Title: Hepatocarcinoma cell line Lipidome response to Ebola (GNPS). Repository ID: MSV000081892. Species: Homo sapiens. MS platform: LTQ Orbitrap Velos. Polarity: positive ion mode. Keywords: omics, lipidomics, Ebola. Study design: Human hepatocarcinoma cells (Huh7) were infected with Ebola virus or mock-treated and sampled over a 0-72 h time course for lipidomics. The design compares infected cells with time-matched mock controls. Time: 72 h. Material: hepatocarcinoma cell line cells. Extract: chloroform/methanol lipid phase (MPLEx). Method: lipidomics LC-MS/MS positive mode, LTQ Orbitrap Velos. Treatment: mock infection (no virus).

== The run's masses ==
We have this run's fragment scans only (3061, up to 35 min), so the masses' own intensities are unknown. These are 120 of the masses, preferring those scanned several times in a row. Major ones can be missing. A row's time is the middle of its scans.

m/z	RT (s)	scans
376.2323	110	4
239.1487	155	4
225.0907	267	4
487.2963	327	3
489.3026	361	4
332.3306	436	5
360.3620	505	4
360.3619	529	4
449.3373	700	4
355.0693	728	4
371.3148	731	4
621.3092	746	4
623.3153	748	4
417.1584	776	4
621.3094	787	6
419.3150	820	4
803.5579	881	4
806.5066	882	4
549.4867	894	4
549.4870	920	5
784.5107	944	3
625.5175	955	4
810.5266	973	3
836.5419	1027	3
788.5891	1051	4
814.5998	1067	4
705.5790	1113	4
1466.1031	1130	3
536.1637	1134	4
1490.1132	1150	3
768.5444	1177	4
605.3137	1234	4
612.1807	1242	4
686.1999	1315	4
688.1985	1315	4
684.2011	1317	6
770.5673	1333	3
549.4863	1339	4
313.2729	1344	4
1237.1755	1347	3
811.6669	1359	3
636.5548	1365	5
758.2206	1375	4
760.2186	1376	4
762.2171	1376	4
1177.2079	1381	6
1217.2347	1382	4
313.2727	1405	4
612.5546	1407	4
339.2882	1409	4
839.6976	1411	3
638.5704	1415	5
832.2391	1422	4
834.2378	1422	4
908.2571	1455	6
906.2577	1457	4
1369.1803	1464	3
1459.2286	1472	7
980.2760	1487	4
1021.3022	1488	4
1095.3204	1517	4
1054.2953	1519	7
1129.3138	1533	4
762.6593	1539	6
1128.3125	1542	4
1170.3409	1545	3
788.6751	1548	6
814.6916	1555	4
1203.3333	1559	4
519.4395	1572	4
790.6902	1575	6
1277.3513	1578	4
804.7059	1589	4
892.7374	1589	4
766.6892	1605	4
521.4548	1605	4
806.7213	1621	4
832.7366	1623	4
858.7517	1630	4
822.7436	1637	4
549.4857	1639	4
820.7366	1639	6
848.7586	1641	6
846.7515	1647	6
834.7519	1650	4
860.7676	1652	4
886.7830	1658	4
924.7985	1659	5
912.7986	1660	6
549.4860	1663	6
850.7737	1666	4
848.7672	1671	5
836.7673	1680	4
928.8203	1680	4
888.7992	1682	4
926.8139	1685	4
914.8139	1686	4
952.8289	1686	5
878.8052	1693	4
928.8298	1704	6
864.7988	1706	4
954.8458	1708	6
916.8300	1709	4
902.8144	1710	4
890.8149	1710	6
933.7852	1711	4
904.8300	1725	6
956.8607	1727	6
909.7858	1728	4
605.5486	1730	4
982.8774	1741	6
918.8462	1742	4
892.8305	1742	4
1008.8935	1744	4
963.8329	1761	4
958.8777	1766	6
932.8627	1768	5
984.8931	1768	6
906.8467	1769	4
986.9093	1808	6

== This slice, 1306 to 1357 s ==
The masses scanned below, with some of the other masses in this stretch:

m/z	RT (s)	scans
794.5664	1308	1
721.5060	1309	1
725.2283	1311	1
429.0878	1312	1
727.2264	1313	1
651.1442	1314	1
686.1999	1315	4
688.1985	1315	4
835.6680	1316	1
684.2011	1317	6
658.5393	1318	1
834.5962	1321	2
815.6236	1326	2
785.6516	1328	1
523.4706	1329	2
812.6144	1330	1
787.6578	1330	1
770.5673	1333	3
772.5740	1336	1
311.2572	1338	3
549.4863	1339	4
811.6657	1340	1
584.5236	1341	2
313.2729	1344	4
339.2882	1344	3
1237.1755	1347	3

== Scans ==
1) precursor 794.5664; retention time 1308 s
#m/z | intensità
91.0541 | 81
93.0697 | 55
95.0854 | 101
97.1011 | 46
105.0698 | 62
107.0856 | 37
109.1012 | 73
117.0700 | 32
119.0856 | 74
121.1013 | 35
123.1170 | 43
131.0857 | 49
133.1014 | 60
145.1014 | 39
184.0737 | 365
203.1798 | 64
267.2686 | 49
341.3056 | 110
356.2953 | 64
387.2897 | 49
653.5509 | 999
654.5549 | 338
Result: Composition C45H81NO8P+; not identified further. Class: Glycerophospholipids.
Fragment ions: 653.5509 = C43H73O4+; 387.2897 = C25H39O3+; 356.2953 = C24H38NO+; 341.3056 = C21H41O3+; 267.2686 = C18H35O+; 203.1798 = C15H23+; 184.0737 = C5H15NO4P+; 133.1014 = C10H13+; 131.0857 = C10H11+; 123.1170 = C9H15+; 119.0856 = C9H11+; 109.1012 = C8H13+; 105.0698 = C8H9+; 97.1011 = C7H13+; 95.0854 = C7H11+; 93.0697 = C7H9+; 91.0541 = C7H7+

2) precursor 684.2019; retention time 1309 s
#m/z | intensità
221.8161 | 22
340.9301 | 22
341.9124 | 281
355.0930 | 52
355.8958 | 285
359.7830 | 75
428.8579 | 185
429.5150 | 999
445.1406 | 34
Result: Reads as siloxane background ion. This scan alone may not settle the call.

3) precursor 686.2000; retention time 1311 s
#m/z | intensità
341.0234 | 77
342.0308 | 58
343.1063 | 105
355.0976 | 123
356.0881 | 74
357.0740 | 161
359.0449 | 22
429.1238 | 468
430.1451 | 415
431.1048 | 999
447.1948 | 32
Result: Reads as siloxane background ion. This scan alone may not settle the call.

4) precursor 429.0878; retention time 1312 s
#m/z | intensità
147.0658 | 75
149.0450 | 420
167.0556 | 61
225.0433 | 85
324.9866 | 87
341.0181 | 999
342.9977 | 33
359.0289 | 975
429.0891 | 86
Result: Reads as siloxane background ion.

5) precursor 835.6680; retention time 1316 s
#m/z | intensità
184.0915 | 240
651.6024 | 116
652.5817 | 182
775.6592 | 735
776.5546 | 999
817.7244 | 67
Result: Ion formula probably C49H92N2O6P+. This scan alone may not settle the call. Much of the strong signal is not assigned to this ion.

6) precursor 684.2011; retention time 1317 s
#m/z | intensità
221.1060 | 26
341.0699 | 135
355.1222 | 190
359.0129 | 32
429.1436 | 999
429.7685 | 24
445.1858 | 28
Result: Reads as siloxane background ion. This scan alone may not settle the call.

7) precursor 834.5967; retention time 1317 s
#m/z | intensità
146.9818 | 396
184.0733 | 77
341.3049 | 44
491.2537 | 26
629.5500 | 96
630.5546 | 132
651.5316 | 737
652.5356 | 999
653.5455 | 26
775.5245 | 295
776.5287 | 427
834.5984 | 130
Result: Ion formula probably C46H86NNaO8P+. Class: Glycerophospholipids.
Fragment ions: 834.5984 = C46H86NNaO8P+ (precursor); 775.5245 = C43H77NaO8P+; 341.3049 = C21H41O3+; 146.9818 = C2H5NaO4P+

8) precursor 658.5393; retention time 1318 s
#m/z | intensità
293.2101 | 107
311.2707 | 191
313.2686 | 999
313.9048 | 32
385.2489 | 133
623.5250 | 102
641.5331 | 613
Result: Composition C41H72NO5+; not identified further. This scan alone may not settle the call. Much of the strong signal is not assigned to this ion.

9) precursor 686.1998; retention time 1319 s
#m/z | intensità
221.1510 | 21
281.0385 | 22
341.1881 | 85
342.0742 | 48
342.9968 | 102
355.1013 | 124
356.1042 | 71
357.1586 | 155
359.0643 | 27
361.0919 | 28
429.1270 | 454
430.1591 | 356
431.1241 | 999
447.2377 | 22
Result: Reads as siloxane background ion. This scan alone may not settle the call.

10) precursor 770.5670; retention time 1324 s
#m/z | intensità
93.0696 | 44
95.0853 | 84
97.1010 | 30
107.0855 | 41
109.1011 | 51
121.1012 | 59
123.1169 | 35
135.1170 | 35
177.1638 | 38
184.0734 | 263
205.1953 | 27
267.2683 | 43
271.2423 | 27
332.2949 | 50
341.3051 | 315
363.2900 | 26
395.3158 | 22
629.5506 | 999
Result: Composition C43H81NO8P+; not identified further. Class: Glycerophospholipids.
Fragment ions: 629.5506 = C41H73O4+; 341.3051 = C21H41O3+; 332.2949 = C22H38NO+; 267.2683 = C18H35O+; 184.0734 = C5H15NO4P+; 121.1012 = C9H13+; 109.1011 = C8H13+; 107.0855 = C8H11+; 95.0853 = C7H11+; 93.0696 = C7H9+

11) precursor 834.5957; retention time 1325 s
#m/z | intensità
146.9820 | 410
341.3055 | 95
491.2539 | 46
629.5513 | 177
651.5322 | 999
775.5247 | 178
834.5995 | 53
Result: Ion formula probably C46H86NNaO8P+. Class: Glycerophospholipids.
Fragment ions: 834.5995 = C46H86NNaO8P+ (precursor); 775.5247 = C43H77NaO8P+; 629.5513 = C41H73O4+; 491.2539 = C25H41NaO6P+; 341.3055 = C21H41O3+; 146.9820 = C2H5NaO4P+

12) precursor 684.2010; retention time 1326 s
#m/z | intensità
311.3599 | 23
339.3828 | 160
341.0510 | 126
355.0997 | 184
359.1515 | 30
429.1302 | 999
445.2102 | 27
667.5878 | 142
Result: Reads as siloxane background ion. This scan alone may not settle the call.

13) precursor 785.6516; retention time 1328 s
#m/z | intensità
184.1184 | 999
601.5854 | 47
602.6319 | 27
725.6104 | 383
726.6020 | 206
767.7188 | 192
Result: Ion formula probably C45H90N2O6P+. Much of the strong signal is not assigned to this ion.

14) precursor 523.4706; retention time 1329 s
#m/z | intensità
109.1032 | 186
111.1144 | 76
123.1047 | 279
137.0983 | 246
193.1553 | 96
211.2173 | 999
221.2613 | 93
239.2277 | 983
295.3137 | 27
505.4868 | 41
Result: Composition C33H63O4+; not identified further. This scan alone may not settle the call. Much of the strong signal is not assigned to this ion.

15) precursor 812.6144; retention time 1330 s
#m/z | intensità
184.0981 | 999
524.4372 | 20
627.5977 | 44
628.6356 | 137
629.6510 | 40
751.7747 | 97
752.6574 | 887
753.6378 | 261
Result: Ion formula probably C46H87NO8P+. This scan alone may not settle the call. Much of the strong signal is not assigned to this ion.

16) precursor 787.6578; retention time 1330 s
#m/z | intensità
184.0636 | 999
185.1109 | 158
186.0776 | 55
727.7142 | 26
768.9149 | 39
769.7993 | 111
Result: Likely the lipid SM 40:2;O2 (C45H89N2O6P, [M+H]+). What was isolated is the M+2 isotope of that ion.

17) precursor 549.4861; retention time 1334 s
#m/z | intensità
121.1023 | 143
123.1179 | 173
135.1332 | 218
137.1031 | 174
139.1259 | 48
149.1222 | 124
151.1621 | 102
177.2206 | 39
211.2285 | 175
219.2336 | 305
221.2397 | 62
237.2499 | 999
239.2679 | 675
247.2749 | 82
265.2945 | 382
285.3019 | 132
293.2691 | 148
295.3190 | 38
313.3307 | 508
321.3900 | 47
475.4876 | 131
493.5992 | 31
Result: Ion formula probably C35H65O4+. This scan alone may not settle the call.

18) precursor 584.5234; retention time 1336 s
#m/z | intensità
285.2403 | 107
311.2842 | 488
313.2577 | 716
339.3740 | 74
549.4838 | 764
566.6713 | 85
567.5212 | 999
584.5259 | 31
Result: Composition C35H70NO5+; not identified further.

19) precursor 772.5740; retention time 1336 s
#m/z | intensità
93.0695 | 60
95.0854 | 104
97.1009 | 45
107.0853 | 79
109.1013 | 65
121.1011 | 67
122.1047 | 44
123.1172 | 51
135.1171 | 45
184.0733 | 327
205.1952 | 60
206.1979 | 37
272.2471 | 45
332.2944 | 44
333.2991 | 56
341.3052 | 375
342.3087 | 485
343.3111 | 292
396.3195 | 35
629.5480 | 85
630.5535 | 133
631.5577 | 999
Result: Mass differences fit C2H8NO4P to 631.5577. Low-mass fragments fit 123.1172 C9H15+, 121.1011 C9H13+, 109.1013 C8H13+, 107.0853 C8H11+, 95.0854 C7H11+, 93.0695 C7H9+.

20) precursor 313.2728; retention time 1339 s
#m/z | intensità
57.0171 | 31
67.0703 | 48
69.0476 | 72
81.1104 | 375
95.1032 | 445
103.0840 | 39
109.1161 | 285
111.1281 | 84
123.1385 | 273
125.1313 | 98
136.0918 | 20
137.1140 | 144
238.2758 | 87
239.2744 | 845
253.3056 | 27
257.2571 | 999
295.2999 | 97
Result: Ion formula probably C19H37O3+. Much of the strong signal is not assigned to this ion.

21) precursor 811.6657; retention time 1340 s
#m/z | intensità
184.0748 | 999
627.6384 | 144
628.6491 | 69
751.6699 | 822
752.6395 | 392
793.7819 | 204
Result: Ion C47H92N2O6P+, likely [M+H]+ of C47H91N2O6P; structure open.

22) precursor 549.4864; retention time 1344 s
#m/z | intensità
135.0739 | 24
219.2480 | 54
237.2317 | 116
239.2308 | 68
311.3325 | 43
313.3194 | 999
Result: Ion formula probably C35H65O4+. This scan alone may not settle the call. Much of the strong signal is not assigned to this ion.

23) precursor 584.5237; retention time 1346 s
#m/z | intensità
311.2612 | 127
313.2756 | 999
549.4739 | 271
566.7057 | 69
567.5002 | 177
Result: Composition C35H70NO5+; not identified further. Class: Glycerolipids.
Fragment ions: 567.5002 = C35H67O5+; 313.2756 = C22H35N+•; 311.2612 = C22H33N+•

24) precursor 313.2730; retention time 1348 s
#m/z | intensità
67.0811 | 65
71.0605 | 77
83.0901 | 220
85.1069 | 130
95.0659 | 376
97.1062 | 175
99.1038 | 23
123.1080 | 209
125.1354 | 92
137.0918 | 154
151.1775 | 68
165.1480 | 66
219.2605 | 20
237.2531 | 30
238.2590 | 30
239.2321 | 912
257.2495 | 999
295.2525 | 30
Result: Ion formula probably C19H37O3+. This scan alone may not settle the call. Much of the strong signal is not assigned to this ion.

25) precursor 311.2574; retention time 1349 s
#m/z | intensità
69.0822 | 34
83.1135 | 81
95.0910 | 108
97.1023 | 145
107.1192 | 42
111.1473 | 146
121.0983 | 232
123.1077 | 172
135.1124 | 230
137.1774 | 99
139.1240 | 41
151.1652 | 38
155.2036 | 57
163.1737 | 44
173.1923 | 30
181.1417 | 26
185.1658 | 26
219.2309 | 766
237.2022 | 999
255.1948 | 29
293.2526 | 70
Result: Composition C19H35O3+; not identified further. This scan alone may not settle the call. Much of the strong signal is not assigned to this ion.

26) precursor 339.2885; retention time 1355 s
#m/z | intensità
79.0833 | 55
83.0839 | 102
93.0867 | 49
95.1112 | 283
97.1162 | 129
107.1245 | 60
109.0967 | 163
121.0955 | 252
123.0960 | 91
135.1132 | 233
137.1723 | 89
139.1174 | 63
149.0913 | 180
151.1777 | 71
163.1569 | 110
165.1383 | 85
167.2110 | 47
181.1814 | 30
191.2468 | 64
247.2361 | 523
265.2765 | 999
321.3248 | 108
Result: Composition C21H39O3+; not identified further. This scan alone may not settle the call. Much of the strong signal is not assigned to this ion.

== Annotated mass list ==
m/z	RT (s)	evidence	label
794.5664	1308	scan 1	C45H81NO8P+
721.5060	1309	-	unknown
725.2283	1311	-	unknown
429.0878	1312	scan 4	probably a siloxane background ion
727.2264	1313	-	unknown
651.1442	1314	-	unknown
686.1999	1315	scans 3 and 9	probably a siloxane background ion
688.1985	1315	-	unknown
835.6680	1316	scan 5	tentatively C49H92N2O6P+ (the spectrum may be mixed)
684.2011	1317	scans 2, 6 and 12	probably a siloxane background ion
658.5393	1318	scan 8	probably C41H72NO5+ (the spectrum may be mixed)
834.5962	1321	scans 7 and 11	tentatively C46H86NNaO8P+
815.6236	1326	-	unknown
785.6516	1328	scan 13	tentatively C45H90N2O6P+ (the spectrum may be mixed)
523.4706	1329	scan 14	probably C33H63O4+ (the spectrum may be mixed)
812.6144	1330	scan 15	tentatively C46H87NO8P+ (the spectrum may be mixed)
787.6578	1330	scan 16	perhaps an isotope peak of C45H90N2O6P+
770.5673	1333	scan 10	C43H81NO8P+
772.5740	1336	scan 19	unknown
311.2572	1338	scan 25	probably C19H35O3+ (the spectrum may be mixed)
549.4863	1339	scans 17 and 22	tentatively C35H65O4+
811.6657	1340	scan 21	probably C47H91N2O6P [M+H]+
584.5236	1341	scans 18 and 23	probably C35H70NO5+
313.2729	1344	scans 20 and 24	tentatively C19H37O3+ (the spectrum may be mixed)
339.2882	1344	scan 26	probably C21H39O3+ (the spectrum may be mixed)
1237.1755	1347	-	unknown